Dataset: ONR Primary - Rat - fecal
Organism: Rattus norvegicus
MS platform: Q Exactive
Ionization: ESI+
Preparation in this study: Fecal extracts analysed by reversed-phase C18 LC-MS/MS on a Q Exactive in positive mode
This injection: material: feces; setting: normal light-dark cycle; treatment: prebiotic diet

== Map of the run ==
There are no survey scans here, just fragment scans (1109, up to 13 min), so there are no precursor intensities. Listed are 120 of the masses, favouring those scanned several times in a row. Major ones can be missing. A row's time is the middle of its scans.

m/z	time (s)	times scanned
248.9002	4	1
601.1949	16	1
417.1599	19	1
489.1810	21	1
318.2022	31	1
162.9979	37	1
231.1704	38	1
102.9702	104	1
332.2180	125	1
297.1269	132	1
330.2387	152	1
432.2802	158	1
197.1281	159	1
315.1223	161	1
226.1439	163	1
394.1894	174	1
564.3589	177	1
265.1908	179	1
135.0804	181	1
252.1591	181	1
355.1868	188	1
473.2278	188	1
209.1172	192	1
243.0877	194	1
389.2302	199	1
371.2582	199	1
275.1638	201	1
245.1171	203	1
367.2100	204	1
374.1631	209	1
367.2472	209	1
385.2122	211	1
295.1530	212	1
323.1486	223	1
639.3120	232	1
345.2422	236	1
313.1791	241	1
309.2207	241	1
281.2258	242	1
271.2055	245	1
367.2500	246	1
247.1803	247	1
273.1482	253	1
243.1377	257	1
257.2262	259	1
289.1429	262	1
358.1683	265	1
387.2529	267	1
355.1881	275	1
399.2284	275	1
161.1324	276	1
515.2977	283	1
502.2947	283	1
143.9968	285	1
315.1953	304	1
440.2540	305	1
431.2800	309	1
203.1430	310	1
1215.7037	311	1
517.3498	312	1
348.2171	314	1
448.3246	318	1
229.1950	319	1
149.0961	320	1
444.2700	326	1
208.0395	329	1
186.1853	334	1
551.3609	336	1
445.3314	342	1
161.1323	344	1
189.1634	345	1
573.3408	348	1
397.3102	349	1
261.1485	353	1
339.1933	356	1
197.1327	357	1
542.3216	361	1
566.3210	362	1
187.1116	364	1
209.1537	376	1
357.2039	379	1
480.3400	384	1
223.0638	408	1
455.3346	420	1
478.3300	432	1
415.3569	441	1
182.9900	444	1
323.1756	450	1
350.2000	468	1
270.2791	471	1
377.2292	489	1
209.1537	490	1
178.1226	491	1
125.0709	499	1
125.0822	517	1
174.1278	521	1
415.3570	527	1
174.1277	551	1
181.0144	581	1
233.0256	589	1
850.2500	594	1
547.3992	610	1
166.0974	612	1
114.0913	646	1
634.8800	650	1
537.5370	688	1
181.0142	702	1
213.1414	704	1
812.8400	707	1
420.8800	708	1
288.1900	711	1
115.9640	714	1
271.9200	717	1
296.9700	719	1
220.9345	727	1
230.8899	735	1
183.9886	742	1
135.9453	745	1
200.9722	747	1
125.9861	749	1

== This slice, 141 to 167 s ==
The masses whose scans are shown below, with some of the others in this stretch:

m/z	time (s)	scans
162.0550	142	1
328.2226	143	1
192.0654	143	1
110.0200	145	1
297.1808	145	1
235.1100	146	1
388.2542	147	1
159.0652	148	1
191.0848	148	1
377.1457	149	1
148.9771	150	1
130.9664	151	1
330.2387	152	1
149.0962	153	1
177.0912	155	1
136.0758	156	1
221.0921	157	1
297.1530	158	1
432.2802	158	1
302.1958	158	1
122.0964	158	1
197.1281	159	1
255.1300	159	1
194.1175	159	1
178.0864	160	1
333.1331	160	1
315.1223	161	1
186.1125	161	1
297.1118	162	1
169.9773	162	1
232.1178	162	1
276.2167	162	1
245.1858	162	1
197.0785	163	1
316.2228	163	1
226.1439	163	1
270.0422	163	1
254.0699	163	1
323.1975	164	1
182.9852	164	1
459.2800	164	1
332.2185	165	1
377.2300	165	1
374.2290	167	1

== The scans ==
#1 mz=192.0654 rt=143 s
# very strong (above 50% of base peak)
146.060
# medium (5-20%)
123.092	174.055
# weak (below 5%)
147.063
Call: [M+H]+ of C10H9NO3; best candidate, uncertain: 5-hydroxyindole-3-acetic acid, O=C(O)Cc1c[nH]c2ccc(O)cc12. (p = 0.55).
Peaks: 174.055: C10H8NO2+ loss of H2O | 146.060: C9H8NO+ loss of CH2O2
Ranked candidates for C10H9NO3 [M+H]+: 5-hydroxyindole-3-acetic acid, O=C(O)Cc1c[nH]c2ccc(O)cc12 (0.55) | (2-oxo-2,3-dihydro-1H-indol-3-yl)acetic acid, O=C(O)CC1C(O)=Nc2ccccc21 (0.07) | none of these (0.38)

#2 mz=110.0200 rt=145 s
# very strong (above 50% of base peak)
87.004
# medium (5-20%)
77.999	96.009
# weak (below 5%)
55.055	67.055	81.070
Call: Likely inorganic or metal-containing ion. This scan alone may not settle the call. (p = 0.90)

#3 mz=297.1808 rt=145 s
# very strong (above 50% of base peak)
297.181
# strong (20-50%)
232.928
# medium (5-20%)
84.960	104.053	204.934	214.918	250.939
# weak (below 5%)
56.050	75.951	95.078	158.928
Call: Likely inorganic or metal-containing ion. This scan alone may not settle the call. (p = 0.78)

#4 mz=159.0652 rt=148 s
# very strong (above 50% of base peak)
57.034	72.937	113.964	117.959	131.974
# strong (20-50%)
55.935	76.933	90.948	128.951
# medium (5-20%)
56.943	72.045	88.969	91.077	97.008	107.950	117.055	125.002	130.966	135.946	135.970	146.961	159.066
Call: Best ion formula, uncertain: C7H11O4+. This scan alone may not settle the call. Some main peaks are unassigned, so the spectrum may be mixed.

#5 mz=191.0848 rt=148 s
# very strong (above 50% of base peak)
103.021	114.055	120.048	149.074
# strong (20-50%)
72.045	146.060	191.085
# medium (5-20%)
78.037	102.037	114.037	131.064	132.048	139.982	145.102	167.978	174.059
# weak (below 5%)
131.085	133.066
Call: Likely formula C7H14N2O2S ([M+H]+, ion C7H15N2O2S+). (p = 0.89). Class: Carboxylic acids and derivatives.
Peaks: 191.085: C7H15N2O2S+ precursor | 174.059: C7H12NO2S+ loss of NH3 | 149.074: C5H13N2OS+ loss of C2H2O | 132.048: C5H10NOS+ loss of C2H5NO | 131.064: C5H11N2S+ loss of C2H4O2 | 120.048: C4H10NOS+ loss of C3H5NO | 114.055: C5H8NO2+ loss of C2H7NS | 114.037: C5H8NS+ loss of C2H7NO2 | 103.021: C4H7OS+ loss of C3H8N2O | 102.037: C4H8NS+ loss of C3H7NO2 | 78.037: C2H8NS+ loss of C5H7NO2 | 72.045: C3H6NO+ loss of C4H9NOS
Ranked candidates for C7H14N2O2S [M+H]+: S-[2-(3-aminopropanoylamino)ethyl] ethanethioate, CC(=O)SCCNC(=O)CCN (0.38) | CC(=O)NCCC(=O)SCCN (in silico) (0.04) | none of these (0.58)

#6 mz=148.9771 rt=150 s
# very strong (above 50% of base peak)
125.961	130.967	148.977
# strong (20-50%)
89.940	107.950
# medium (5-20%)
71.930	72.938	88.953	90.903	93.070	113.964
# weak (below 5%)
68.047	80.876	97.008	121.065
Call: Likely inorganic or metal-containing ion. (p = 0.80)

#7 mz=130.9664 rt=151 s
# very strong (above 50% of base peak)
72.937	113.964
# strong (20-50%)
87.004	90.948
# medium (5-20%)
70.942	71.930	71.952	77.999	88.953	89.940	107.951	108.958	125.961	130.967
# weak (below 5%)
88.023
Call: Likely inorganic or metal-containing ion. (p = 0.80)

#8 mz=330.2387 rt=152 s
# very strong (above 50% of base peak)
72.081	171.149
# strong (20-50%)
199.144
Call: Likely formula C16H31N3O4 ([M+H]+, ion C16H32N3O4+). (p = 0.99).
Peaks: 199.144: C10H19N2O2+ loss of C6H13NO2 | 171.149: C9H19N2O+ loss of C7H13NO3 | 72.081: C4H10N+
Ranked candidates for C16H31N3O4 [M+H]+: Val-Val-Leu, CC(C)CC(NC(=O)C(NC(=O)C(N)C(C)C)C(C)C)C(=O)O (0.29) | Val-Val-Ile, CCC(C)C(NC(=O)C(NC(=O)C(N)C(C)C)C(C)C)C(=O)O (0.18) | none of these (0.53)

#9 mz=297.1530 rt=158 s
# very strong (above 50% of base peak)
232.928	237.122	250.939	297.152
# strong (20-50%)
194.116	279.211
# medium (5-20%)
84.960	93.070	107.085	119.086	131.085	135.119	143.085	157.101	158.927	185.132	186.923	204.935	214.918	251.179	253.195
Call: Fragments with one fitting formula: 131.085 C10H11+, 119.086 C9H11+, 107.085 C8H11+, 93.070 C7H9+.

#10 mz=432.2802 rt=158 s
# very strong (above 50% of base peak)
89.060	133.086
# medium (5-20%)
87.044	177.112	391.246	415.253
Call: Likely Nonaethylene glycol, OCCOCCOCCOCCOCCOCCOCCOCCOCCO (C18H38O10, [M+NH4]+). (p = 0.87). Class: Organooxygen compounds.
Peaks: 415.253: C18H39O10+ loss of NH3 | 177.112: C8H17O4+ (*CCOCCOCCOCCO) | 133.086: C6H13O3+ (*CCOCCOCCO) | 89.060: C4H9O2+ (*CCOCCO) | 87.044: C4H7O2+
Ranked candidates for C18H38O10 [M+NH4]+: Nonaethylene glycol, OCCOCCOCCOCCOCCOCCOCCOCCOCCO (0.87) | none of these (0.13)

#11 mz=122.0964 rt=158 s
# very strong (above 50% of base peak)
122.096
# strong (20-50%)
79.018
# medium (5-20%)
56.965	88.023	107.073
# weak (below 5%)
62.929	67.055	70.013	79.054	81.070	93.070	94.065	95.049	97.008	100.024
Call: Likely formula C8H11N ([M+H]+, ion C8H12N+).

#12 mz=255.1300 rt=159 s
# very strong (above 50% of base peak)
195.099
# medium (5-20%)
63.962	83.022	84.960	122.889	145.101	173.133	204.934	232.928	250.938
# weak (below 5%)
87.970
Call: No annotation.

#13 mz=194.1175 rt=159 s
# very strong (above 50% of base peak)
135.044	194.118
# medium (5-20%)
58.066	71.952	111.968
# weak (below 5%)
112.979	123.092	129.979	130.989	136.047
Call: Likely formula C11H16NO2 ([M]+, ion C11H16NO2+). (p = 0.81).
Peaks: 194.118: C11H16NO2+ precursor | 135.044: C8H7O2+ loss of C3H9N | 58.066: C3H8N+ loss of C8H8O2
Ranked candidates for C11H16NO2 [M]+: (4-carboxyphenyl)methyl-trimethylazanium, C[N+](C)(C)Cc1ccc(C(=O)O)cc1 (0.48) | (3-carboxyphenyl)methyl-trimethylazanium, C[N+](C)(C)Cc1cccc(C(=O)O)c1 (0.03) | none of these (0.49)

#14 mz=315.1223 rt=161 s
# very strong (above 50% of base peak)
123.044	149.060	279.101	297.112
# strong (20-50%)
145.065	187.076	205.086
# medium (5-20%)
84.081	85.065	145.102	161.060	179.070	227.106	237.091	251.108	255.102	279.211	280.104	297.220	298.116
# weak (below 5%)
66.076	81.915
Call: Likely formula C18H18O5 ([M+H]+, ion C18H19O5+). (p = 0.79).
Peaks: 297.112: C18H17O4+ loss of H2O | 279.101: C18H15O3+ loss of 2 H2O | 255.102: C16H15O3+ loss of C2H4O2 | 251.108: C17H15O2+ loss of CH2O2 + H2O | 237.091: C16H13O2+ loss of C2H6O3 | 227.106: C15H15O2+ loss of C3H4O3 | 205.086: C12H13O3+ loss of C6H6O2 | 187.076: C12H11O2+ loss of C6H8O3 | 179.070: C10H11O3+ loss of C8H8O2 | 161.060: C10H9O2+ loss of C8H10O3 | 149.060: C9H9O2+ loss of C9H10O3 | 145.102: C11H13+ loss of C7H6O5 | 145.065: C10H9O+ loss of C8H10O4 | 123.044: C7H7O2+ loss of C11H12O3 | 85.065: C5H9O+
Ranked candidates for C18H18O5 [M+H]+: 4-Hydroxyenterolactone, O=C1OCC(Cc2cccc(O)c2)C1Cc1ccc(O)c(O)c1 (0.14) | 4'-Hydroxyenterolactone, O=C1OCC(Cc2ccc(O)c(O)c2)C1Cc1cccc(O)c1 (0.11) | 5-Hydroxyenterolactone, O=C1OCC(Cc2cccc(O)c2)C1Cc1cc(O)cc(O)c1 (0.05) | 2'-Hydroxyenterolactone, O=C1OCC(Cc2cccc(O)c2O)C1Cc1cccc(O)c1 (0.05) | 2-Hydroxyenterolactone, O=C1OCC(Cc2cccc(O)c2)C1Cc1cccc(O)c1O (0.04) | none of these (0.61)

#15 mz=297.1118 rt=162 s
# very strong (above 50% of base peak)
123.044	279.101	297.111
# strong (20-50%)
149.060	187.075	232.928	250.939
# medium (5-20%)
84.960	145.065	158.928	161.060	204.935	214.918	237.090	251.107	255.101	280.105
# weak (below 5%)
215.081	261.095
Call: Appears at about the same time as scan 14, and the two masses fit one molecule, C18H18O5, as [M+H]+ there and [M+H-H2O]+ here. The ion is then C18H17O4+.
Peaks: 297.111: C18H17O4+ precursor | 279.101: C18H15O3+ loss of H2O | 255.101: C16H15O3+ loss of C2H2O | 251.107: C17H15O2+ loss of CH2O2 | 187.075: C12H11O2+ loss of C6H6O2 | 161.060: C10H9O2+ loss of C8H8O2 | 149.060: C9H9O2+ loss of C9H8O2 | 145.065: C10H9O+ loss of C8H8O3 | 123.044: C7H7O2+ loss of C11H10O2

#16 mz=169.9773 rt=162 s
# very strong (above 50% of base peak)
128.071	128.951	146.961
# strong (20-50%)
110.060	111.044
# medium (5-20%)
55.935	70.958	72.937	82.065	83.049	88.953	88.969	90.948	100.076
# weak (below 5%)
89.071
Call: Likely iron adduct ion: FeC4H6N2O2+. (p = 0.73)

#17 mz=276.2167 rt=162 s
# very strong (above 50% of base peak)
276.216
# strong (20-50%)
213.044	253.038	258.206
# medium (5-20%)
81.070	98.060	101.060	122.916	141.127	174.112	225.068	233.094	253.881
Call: Best ion formula, uncertain: C14H30NO4+. (p = 0.51).
Peaks: 276.216: C14H30NO4+ precursor | 258.206: C14H28NO3+ loss of H2O | 174.112: C8H16NO3+ loss of C6H14O | 141.127: C9H17O+ loss of C5H13NO3 | 101.060: C5H9O2+ loss of C9H21NO2 | 98.060: C5H8NO+ | 81.070: C6H9+

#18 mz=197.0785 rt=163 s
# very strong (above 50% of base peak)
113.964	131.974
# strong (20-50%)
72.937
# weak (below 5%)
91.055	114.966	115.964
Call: Likely inorganic or metal-containing ion. (p = 0.80)

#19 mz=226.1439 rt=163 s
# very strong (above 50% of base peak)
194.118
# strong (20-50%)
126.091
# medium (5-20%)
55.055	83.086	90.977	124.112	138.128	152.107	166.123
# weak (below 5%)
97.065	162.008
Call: Likely formula C12H19NO3 ([M+H]+, ion C12H20NO3+). (p = 0.88).
Peaks: 194.118: C11H16NO2+ loss of CH4O | 166.123: C10H16NO+ loss of C2H4O2 | 152.107: C9H14NO+ loss of C3H6O2 | 138.128: C9H16N+ loss of C3H4O3 | 126.091: C7H12NO+ loss of C5H8O2 | 124.112: C8H14N+ loss of C4H6O3 | 97.065: C6H9O+ loss of C6H11NO2 | 83.086: C6H11+ loss of C6H9NO3 | 55.055: C4H7+ loss of C8H13NO3

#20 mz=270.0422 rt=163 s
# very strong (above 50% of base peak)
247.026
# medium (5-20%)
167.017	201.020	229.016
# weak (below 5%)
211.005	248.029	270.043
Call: Likely metal adduct ion. (p = 0.51)

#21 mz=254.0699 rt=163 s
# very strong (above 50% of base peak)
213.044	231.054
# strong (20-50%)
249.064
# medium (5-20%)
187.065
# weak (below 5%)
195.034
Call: Likely metal adduct ion. (p = 0.73)

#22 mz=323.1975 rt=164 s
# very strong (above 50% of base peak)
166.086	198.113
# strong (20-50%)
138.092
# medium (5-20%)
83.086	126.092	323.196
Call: Fragments with one fitting formula: 138.092 C8H12NO+, 126.092 C7H12NO+, 83.086 C6H11+. Ranked ion formulas (unconfirmed): C17H27N2O4+, score 0.30.

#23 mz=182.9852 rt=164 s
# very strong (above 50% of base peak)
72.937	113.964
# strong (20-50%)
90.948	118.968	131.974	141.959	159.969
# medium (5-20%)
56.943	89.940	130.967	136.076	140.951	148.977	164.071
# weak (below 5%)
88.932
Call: Likely inorganic or metal-containing ion. (p = 0.80)

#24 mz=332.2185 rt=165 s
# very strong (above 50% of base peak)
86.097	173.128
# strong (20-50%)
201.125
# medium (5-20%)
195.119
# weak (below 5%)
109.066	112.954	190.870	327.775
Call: Likely formula C15H29N3O5 ([M+H]+, ion C15H30N3O5+). (p = 0.97).
Peaks: 201.125: C9H17N2O3+ loss of C6H13NO2 | 173.128: C8H17N2O2+ loss of C7H13NO3 | 86.097: C5H12N+
Ranked candidates for C15H29N3O5 [M+H]+: Ser-Ile-Ile, CCC(C)C(NC(=O)C(NC(=O)C(N)CO)C(C)CC)C(=O)O (0.16) | Ser-Ile-Leu, CCC(C)C(NC(=O)C(N)CO)C(=O)NC(CC(C)C)C(=O)O (0.10) | Ser-Leu-Leu, CC(C)CC(NC(=O)C(CC(C)C)NC(=O)C(N)CO)C(=O)O (0.04) | Ser-Leu-Ile, CCC(C)C(NC(=O)C(CC(C)C)NC(=O)C(N)CO)C(=O)O (0.04) | none of these (0.66)

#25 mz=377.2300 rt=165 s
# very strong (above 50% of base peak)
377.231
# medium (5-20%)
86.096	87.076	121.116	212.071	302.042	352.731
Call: Best ion formula, uncertain: C17H34N3O4S+. The selected precursor is its M+1 isotope peak.

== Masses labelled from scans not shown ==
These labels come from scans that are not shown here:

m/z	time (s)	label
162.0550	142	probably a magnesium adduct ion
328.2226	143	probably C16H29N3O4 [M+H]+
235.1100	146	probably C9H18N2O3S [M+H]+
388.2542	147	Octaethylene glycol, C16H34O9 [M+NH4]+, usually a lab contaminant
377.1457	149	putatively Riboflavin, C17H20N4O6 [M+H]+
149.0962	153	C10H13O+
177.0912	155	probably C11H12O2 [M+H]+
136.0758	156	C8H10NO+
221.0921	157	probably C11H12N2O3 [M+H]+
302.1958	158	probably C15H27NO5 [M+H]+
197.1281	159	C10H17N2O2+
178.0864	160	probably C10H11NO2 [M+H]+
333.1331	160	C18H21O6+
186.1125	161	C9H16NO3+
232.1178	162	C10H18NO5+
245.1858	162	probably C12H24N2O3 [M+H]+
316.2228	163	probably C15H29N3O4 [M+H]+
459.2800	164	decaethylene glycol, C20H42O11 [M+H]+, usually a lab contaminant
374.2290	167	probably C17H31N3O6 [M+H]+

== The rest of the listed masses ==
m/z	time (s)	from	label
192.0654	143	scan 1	tentatively 5-hydroxyindole-3-acetic acid, C10H9NO3 [M+H]+
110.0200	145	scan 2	probably an inorganic or metal-containing ion
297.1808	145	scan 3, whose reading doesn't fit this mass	no label
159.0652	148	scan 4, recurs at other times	tentatively C7H11O4+ (the spectrum may be mixed) (perhaps background, or a peak's tail)
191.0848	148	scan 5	probably C7H14N2O2S [M+H]+
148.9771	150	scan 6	probably an inorganic or metal-containing ion
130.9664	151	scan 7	probably an inorganic or metal-containing ion
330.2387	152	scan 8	probably C16H31N3O4 [M+H]+
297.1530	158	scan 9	no label
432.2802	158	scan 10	likely Nonaethylene glycol, C18H38O10 [M+NH4]+, usually a lab contaminant
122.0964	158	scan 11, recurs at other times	probably C8H11N [M+H]+ (perhaps background, or a peak's tail)
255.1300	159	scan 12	no label
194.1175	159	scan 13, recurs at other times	probably C11H16NO2 [M]+ (perhaps background, or a peak's tail)
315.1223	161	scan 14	probably C18H18O5 [M+H]+
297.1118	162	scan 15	probably C18H16O4 [M+H]+
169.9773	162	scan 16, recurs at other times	probably an iron adduct ion (perhaps background, or a peak's tail)
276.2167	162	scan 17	tentatively C14H30NO4+
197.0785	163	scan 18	probably an inorganic or metal-containing ion
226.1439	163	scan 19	probably C12H19NO3 [M+H]+
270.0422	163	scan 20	probably a metal adduct ion
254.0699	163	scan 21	probably a metal adduct ion
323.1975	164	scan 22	no label
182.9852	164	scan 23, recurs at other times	probably an inorganic or metal-containing ion (perhaps background, or a peak's tail)
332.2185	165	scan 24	probably C15H29N3O5 [M+H]+
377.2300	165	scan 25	perhaps an isotope peak of C17H34N3O4S+